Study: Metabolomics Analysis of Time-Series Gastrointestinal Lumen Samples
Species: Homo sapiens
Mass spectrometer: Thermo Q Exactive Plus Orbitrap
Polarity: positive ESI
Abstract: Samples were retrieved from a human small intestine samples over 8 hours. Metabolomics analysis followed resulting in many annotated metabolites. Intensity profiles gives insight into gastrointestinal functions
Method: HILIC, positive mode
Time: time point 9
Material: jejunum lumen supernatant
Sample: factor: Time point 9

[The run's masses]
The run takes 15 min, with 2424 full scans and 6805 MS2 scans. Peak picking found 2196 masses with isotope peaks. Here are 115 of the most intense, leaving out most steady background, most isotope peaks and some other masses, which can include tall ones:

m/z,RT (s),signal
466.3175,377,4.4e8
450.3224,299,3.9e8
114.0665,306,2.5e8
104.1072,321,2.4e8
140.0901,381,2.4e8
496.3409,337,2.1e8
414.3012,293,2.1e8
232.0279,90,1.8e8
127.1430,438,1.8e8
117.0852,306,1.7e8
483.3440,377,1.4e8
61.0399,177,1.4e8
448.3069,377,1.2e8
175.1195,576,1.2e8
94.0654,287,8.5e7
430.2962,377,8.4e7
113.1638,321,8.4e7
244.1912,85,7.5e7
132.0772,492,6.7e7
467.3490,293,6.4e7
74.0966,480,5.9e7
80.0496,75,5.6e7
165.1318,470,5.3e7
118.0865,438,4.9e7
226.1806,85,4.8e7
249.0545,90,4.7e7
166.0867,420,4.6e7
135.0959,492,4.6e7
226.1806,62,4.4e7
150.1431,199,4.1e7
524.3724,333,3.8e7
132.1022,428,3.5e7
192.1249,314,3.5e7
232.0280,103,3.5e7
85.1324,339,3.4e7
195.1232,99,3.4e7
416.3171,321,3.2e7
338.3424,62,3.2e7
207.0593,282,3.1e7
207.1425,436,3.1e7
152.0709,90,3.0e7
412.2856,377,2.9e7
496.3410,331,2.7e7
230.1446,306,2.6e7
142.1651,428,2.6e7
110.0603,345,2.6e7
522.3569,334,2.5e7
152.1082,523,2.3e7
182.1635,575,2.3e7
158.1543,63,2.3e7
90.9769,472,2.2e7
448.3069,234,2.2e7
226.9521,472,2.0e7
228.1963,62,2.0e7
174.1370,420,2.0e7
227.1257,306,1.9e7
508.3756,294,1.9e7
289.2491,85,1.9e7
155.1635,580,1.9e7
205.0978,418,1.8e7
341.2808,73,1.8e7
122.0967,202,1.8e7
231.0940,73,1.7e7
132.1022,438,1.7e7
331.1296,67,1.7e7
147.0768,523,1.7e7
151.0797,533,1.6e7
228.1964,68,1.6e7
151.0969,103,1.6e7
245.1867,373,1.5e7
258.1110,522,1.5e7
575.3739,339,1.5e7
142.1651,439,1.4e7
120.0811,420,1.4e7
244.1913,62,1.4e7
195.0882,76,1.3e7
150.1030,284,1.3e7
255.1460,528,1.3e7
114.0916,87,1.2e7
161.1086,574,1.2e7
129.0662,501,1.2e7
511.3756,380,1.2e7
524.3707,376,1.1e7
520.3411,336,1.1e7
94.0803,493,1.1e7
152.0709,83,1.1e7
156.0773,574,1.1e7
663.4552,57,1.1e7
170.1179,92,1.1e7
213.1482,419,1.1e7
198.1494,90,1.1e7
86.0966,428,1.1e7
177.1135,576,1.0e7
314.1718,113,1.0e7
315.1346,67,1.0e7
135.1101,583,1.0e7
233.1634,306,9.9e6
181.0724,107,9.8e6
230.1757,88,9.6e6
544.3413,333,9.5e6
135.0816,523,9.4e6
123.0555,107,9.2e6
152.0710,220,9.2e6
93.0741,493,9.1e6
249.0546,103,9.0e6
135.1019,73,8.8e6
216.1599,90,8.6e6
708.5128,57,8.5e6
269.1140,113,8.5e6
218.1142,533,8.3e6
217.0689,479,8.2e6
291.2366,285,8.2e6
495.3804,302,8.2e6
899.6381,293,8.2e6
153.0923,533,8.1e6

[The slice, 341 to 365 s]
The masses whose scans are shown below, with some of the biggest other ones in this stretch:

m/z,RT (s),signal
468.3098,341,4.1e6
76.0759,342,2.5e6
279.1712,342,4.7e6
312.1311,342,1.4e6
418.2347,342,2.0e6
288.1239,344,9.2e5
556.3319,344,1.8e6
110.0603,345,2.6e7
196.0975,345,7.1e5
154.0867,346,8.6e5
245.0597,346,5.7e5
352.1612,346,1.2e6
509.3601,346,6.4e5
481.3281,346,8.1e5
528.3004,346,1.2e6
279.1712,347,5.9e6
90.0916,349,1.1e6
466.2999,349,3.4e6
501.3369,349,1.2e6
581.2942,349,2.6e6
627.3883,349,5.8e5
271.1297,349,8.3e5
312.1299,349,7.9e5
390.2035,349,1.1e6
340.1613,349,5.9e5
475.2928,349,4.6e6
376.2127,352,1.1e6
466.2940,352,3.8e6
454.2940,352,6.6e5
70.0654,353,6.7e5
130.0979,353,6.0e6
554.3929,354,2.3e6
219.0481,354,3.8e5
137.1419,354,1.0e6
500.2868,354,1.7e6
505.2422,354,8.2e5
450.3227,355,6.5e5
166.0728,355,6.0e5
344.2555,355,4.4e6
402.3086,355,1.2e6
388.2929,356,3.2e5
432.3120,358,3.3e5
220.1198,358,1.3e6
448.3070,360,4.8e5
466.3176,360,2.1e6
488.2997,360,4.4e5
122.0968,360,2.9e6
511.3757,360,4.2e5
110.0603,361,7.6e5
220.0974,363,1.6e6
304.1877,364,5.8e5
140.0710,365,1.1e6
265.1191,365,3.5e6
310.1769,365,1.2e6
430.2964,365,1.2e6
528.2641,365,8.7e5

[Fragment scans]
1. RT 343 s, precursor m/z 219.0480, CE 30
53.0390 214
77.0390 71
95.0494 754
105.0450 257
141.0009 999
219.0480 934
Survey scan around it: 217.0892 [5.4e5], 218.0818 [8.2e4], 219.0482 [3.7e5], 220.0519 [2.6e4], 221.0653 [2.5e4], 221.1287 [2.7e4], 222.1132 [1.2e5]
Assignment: C12H11O2S+; most likely C12H10O2S as [M+H]+. No structure assigned. Confidence 1.00. Class: Benzene and substituted derivatives.
Candidates for C12H10O2S [M+H]+, with the chance of each: Diphenylsulfone, O=S(=O)(c1ccccc1)c1ccccc1, p=0.45; not listed, p=0.55

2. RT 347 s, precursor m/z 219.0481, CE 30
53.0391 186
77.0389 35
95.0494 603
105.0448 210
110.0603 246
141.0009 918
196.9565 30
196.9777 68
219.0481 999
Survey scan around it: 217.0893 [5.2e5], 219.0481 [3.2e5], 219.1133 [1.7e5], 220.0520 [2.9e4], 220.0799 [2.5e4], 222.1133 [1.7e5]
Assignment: C12H11O2S+; most likely C12H10O2S as [M+H]+. No structure assigned. Confidence 0.99. Class: Benzene and substituted derivatives.
Candidates for C12H10O2S [M+H]+, with the chance of each: Diphenylsulfone, O=S(=O)(c1ccccc1)c1ccccc1, p=0.45; not listed, p=0.55

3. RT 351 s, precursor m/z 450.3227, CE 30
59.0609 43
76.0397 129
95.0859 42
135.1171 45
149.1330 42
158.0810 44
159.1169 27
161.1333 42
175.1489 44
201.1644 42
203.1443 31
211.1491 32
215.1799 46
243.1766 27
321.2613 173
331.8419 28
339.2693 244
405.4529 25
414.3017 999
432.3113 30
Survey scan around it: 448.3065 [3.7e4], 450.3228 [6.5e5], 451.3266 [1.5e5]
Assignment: Glycoursodeoxycholic acid, C26H43NO5, [M+H]+, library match (level 2). SMILES CC(CCC(=O)NCC(=O)O)C1CCC2C3C(O)CC4CC(O)CCC4(C)C3CCC12C Ambiguous: glycodeoxycholic acid (CC(CCC(=O)NCC(=O)O)C1CCC2C3CCC4CC(O)CCC4(C)C3CC(O)C12C) fits too.

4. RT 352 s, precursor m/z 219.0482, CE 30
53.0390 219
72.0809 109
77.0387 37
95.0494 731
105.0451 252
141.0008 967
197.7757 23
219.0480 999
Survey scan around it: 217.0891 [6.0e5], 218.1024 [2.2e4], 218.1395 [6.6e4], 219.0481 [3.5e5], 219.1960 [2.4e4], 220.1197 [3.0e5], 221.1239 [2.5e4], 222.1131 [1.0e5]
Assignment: C12H11O2S+; most likely C12H10O2S as [M+H]+. No structure assigned. Confidence 1.00. Class: Benzene and substituted derivatives.
Candidates for C12H10O2S [M+H]+, with the chance of each: Diphenylsulfone, O=S(=O)(c1ccccc1)c1ccccc1, p=0.45; not listed, p=0.55

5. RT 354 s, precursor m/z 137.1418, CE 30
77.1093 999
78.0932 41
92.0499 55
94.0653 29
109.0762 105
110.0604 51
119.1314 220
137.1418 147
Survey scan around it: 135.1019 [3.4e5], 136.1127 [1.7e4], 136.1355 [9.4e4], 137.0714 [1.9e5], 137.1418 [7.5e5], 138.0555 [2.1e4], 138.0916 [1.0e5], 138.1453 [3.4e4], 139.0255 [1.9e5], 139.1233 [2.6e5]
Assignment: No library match. Formula: undetermined. Mass differences fit H2O to 119.1314.

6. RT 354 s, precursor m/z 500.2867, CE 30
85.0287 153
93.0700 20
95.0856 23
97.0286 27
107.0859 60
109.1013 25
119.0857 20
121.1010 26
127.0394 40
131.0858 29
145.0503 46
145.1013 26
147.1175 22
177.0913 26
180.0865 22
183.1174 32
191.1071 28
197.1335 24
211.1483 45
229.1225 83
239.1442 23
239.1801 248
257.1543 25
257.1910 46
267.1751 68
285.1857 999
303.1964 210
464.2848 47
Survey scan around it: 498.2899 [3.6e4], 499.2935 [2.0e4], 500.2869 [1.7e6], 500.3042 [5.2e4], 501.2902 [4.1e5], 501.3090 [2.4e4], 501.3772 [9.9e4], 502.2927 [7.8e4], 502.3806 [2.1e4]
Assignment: C25H42NO9+; most likely C25H38O9 as [M+NH4]+. No structure assigned. Much of the strong signal is not assigned to this ion.

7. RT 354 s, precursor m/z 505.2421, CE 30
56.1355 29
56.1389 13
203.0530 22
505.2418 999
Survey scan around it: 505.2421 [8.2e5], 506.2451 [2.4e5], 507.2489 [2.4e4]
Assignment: Comes out with scan 6, and the two masses fit one molecule, C25H38O9, as [M+NH4]+ there and [M+Na]+ here. That would make the ion C25H38NaO9+.

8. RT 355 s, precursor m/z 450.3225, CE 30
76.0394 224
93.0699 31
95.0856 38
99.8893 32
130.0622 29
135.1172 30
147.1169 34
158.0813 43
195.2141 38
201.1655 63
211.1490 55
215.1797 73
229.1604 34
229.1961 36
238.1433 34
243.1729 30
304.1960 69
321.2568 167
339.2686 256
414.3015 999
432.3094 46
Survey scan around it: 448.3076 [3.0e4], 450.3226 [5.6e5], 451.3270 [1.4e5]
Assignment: [M+H]+ of C26H43NO5. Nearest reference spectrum Glycoursodeoxycholic acid, CC(CCC(=O)NCC(=O)O)C1CCC2C3C(O)CC4CC(O)CCC4(C)C3CCC12C; the fit is partial, so an isomer is as likely. Ambiguous: glycodeoxycholic acid (CC(CCC(=O)NCC(=O)O)C1CCC2C3CCC4CC(O)CCC4(C)C3CC(O)C12C) fits too. Belongs to Lipids and lipid-like molecules > Steroids and steroid derivatives.

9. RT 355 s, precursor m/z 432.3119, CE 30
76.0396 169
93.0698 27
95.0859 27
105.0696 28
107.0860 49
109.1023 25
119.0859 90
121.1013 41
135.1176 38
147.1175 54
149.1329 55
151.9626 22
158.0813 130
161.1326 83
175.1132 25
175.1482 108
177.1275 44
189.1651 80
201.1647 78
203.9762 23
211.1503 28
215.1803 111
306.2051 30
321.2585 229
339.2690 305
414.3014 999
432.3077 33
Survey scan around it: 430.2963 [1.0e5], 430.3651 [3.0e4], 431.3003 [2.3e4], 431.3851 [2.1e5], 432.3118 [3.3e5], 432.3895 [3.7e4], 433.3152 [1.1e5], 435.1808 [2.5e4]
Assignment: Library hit: Glycoursodeoxycholic acid; C26H43NO5; [M+H-H2O]+; CC(CCC(=O)NCC(=O)O)C1CCC2C3C(O)CC4CC(O)CCC4(C)C3CCC12C.

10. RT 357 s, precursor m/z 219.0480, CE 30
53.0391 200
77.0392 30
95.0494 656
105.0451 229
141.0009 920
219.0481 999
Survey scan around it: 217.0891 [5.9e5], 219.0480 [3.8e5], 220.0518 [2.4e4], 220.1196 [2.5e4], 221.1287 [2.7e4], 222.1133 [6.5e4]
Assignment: C12H11O2S+; most likely C12H10O2S as [M+H]+. No structure assigned. Confidence 1.00.
Candidates for C12H10O2S [M+H]+, with the chance of each: Diphenylsulfone, O=S(=O)(c1ccccc1)c1ccccc1, p=0.45; not listed, p=0.55

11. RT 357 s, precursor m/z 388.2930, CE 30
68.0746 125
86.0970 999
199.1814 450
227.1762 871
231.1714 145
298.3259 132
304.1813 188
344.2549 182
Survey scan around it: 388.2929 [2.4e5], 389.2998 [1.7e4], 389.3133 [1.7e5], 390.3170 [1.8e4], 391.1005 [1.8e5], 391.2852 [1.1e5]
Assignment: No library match. Formula: undetermined. Small ions: 86.0970 C5H12N+.

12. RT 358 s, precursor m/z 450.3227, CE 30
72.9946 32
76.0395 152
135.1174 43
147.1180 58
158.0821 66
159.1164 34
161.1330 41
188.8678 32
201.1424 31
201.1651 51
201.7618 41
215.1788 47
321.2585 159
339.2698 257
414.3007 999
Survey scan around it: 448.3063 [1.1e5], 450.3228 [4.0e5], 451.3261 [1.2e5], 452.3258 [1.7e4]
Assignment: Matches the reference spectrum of Glycoursodeoxycholic acid. Formula C26H43NO5, ion [M+H]+, structure CC(CCC(=O)NCC(=O)O)C1CCC2C3C(O)CC4CC(O)CCC4(C)C3CCC12C. Could also be glycodeoxycholic acid (CC(CCC(=O)NCC(=O)O)C1CCC2C3CCC4CC(O)CCC4(C)C3CC(O)C12C). Compound class: Steroids and steroid derivatives.

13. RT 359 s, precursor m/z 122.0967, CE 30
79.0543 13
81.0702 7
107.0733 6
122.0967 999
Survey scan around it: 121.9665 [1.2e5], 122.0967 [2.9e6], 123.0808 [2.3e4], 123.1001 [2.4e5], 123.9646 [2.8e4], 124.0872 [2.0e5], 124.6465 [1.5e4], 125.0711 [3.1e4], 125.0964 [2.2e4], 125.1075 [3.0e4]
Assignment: Ion formula C8H12N+; adduct and structure open. Confidence 1.00.

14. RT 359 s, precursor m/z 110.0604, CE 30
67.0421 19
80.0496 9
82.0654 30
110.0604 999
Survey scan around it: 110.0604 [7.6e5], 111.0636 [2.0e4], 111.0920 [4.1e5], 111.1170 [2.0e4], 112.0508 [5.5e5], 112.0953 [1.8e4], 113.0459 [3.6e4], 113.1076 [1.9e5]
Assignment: C6H8NO+; most likely C6H7NO as [M+H]+. No structure assigned. Confidence 0.86.
Candidates for C6H7NO [M+H]+, with the chance of each: Cn1cccc1C=O, p=0.43; 3-Hydroxy-2-methylpyridine, Cc1ncccc1O, p=0.10; 6-Methyl-3-hydroxypyridine, Cc1ccc(O)cn1, p=0.03; not listed, p=0.44

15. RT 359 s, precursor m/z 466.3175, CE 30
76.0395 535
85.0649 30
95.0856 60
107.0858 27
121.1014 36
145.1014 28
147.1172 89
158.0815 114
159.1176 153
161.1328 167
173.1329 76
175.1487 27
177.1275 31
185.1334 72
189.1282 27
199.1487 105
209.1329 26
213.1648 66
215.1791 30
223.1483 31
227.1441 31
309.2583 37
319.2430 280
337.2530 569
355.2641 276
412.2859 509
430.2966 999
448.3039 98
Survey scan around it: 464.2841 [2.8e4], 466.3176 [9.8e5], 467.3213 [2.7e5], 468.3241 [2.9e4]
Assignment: Tentatively glycohyocholic acid, CC(CCC(=O)NCC(=O)O)C1CCC2C3C(O)C(O)C4CC(O)CCC4(C)C3CCC12C (C26H43NO6, [M+H]+). Confidence 0.69. Class: Steroids and steroid derivatives.
Candidates for C26H43NO6 [M+H]+, with the chance of each: glycohyocholic acid, CC(CCC(=O)NCC(=O)O)C1CCC2C3C(O)C(O)C4CC(O)CCC4(C)C3CCC12C, p=0.69; not listed, p=0.31

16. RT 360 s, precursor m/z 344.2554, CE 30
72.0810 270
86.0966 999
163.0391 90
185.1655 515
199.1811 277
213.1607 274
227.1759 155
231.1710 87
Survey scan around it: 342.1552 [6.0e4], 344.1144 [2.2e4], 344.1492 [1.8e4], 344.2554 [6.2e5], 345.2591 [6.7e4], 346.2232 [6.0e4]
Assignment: Ion formula C17H34N3O4+; adduct and structure open. Confidence 1.00. Class: Polypeptides.

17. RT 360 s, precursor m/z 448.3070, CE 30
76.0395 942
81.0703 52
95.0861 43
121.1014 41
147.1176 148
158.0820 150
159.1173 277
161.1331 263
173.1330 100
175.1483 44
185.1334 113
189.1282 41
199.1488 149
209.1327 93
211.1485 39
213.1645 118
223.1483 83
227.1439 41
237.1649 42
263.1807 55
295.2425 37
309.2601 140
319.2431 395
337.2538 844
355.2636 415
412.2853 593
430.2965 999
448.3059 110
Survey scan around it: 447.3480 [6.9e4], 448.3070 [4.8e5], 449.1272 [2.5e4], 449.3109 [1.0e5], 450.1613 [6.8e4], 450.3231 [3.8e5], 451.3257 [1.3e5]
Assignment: [M+H-H2O]+ of C26H43NO6: glycocholic acid, CC(CCC(=O)NCC(=O)O)C1CCC2C3C(O)CC4CC(O)CCC4(C)C3CC(O)C12C, or an isomer much like it. Confidence 0.91.
Candidates for C26H43NO6 [M+H-H2O]+, with the chance of each: glycocholic acid, CC(CCC(=O)NCC(=O)O)C1CCC2C3C(O)CC4CC(O)CCC4(C)C3CC(O)C12C, p=0.49; CC(CCC(=O)NCC(=O)O)C1CCC2C3(O)CCC4CC(O)CCC4(C)C3CC(O)C12C, p=0.05; not listed, p=0.46

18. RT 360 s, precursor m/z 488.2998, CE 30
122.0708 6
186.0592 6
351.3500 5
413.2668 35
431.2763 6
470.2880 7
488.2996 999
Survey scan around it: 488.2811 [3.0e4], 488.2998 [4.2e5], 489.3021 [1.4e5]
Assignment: Comes out with scan 15, and together they fit one molecule, C26H43NO6, as [M+H]+ there and [M+Na]+ here. The ion is then C26H43NNaO6+.
Candidates for C26H43NO6 [M+Na]+, with the chance of each: CC(CCC(=O)NCC(=O)O)C1CCC2C3CC(O)C4CC(O)CCC4(C)C3CC(O)C12C, p=0.08; CC(CCC(=O)NCC(=O)O)C1CCC2C3(O)CCC4CC(O)CCC4(C)C3CC(O)C12C, p=0.05; not listed, p=0.87

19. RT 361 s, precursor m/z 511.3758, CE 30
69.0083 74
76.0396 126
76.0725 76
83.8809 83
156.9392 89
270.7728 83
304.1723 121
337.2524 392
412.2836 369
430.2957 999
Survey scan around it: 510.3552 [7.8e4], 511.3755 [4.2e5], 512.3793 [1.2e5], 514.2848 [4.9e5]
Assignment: C28H51N2O6+; most likely C28H47NO6 as [M+NH4]+. No structure assigned. This scan alone may not settle the call. Confidence 0.78.
Candidates for C28H47NO6 [M+NH4]+, with the chance of each: CCOC(=O)CNC(=O)CCC(C)C1CCC2C3C(O)CC4CC(O)CCC4(C)C3CC(O)C12C, p=0.29; not listed, p=0.71

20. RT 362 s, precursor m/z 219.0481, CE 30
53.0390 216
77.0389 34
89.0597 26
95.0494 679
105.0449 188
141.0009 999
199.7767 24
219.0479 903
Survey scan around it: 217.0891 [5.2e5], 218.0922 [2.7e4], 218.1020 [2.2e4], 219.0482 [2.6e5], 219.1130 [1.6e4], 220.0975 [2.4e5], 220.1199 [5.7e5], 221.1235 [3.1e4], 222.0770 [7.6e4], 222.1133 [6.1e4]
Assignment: C12H11O2S+; most likely C12H10O2S as [M+H]+. No structure assigned. Confidence 1.00. Class: Benzene and substituted derivatives.
Candidates for C12H10O2S [M+H]+, with the chance of each: Diphenylsulfone, O=S(=O)(c1ccccc1)c1ccccc1, p=0.45; not listed, p=0.55

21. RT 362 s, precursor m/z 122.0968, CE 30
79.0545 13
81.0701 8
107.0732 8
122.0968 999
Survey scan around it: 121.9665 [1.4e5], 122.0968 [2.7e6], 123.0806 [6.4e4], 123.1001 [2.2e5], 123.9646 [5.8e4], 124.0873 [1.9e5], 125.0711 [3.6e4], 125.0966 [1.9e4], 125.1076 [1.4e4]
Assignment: Ion formula C8H12N+; adduct and structure open. Confidence 1.00.

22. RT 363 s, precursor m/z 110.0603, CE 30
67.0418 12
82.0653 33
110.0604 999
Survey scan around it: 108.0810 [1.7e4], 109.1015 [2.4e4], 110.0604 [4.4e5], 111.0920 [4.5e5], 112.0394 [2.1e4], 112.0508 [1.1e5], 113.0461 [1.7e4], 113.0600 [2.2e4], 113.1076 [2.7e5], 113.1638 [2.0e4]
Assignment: C6H8NO+; most likely C6H7NO as [M+H]+. No structure assigned. Confidence 0.86.
Candidates for C6H7NO [M+H]+, with the chance of each: Cn1cccc1C=O, p=0.18; 3-Hydroxy-2-methylpyridine, Cc1ncccc1O, p=0.07; 6-Methyl-3-hydroxypyridine, Cc1ccc(O)cn1, p=0.05; not listed, p=0.70

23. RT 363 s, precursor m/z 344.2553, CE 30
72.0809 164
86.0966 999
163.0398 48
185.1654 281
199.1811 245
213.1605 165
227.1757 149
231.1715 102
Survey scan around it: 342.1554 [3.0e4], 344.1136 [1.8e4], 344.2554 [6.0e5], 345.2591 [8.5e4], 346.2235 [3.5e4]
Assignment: [M+H]+ of C17H33N3O4; a weak lead is Val-Leu-Ile, CCC(C)C(NC(=O)C(CC(C)C)NC(=O)C(N)C(C)C)C(=O)O or something close to it. Confidence 0.51. Class: Polypeptides.

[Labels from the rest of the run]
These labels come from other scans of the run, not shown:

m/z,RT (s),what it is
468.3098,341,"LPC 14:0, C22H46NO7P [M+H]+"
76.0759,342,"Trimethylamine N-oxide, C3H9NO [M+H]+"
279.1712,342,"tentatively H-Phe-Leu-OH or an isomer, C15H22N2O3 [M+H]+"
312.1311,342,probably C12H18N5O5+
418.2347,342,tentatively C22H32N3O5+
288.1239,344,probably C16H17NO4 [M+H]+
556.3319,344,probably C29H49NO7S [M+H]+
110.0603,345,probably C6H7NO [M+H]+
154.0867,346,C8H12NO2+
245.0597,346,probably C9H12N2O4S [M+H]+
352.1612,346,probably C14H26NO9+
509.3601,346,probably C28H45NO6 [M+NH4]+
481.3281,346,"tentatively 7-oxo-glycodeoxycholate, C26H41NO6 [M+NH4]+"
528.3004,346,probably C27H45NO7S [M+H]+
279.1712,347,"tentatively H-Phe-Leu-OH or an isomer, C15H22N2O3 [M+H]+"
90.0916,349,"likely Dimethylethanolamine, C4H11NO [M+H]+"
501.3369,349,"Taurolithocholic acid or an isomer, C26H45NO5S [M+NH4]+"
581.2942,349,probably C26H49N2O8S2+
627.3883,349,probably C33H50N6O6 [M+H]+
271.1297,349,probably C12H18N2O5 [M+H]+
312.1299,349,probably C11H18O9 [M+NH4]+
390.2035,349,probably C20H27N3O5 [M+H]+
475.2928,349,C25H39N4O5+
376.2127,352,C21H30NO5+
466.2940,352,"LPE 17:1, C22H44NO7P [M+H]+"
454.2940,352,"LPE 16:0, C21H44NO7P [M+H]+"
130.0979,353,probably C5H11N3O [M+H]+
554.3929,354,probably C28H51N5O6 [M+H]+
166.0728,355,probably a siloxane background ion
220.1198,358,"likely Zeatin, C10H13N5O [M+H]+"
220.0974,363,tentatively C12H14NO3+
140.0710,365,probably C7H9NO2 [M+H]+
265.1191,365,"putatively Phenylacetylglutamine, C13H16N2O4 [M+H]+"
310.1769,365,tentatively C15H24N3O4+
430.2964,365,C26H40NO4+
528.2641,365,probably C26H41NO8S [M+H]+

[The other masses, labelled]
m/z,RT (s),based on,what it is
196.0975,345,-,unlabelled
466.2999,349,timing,probably [M+H-H2O]+ of the molecule that gives 501.3369 (Taurolithocholic acid or an isomer)
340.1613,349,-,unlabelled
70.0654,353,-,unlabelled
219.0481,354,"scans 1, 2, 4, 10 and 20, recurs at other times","probably C12H10O2S [M+H]+ (perhaps background, or a peak's tail)"
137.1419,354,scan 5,unlabelled
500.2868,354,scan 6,probably C25H38O9 [M+NH4]+ (the spectrum may be mixed)
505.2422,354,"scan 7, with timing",probably [M+Na]+ of the molecule that gives 500.2868 (C25H38O9)
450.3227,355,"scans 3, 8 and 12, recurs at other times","putatively Glycoursodeoxycholic acid or an isomer, C26H43NO5 [M+H]+ (perhaps background, or a peak's tail)"
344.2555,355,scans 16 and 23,"tentatively Val-Leu-Ile or an isomer, C17H33N3O4 [M+H]+"
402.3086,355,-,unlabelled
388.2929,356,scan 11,unlabelled
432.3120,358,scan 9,"putatively Glycoursodeoxycholic acid, C26H43NO5 [M+H-H2O]+"
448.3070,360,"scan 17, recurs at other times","glycocholic acid or an isomer, C26H43NO6 [M+H-H2O]+ (perhaps background, or a peak's tail)"
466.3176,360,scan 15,"tentatively glycohyocholic acid, C26H43NO6 [M+H]+"
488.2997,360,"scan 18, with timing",probably [M+Na]+ of the molecule that gives 466.3176 (tentatively glycohyocholic acid)
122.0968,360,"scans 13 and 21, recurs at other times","C8H12N+ (perhaps background, or a peak's tail)"
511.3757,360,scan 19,probably C28H47NO6 [M+NH4]+
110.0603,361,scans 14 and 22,probably C6H7NO [M+H]+
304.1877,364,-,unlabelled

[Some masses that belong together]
- At 349 s, 2 masses probably come from one molecule, Taurolithocholic acid or an isomer (C26H45NO5S): 501.3369 [M+NH4]+ and 466.2999 [M+H-H2O]+.
- At 354 s, 2 masses probably come from one molecule, C25H38O9: 500.2868 [M+NH4]+ and 505.2422 [M+Na]+.
- At 360 s, 2 masses probably come from one molecule, tentatively glycohyocholic acid (C26H43NO6): 466.3176 [M+H]+ and 488.2997 [M+Na]+.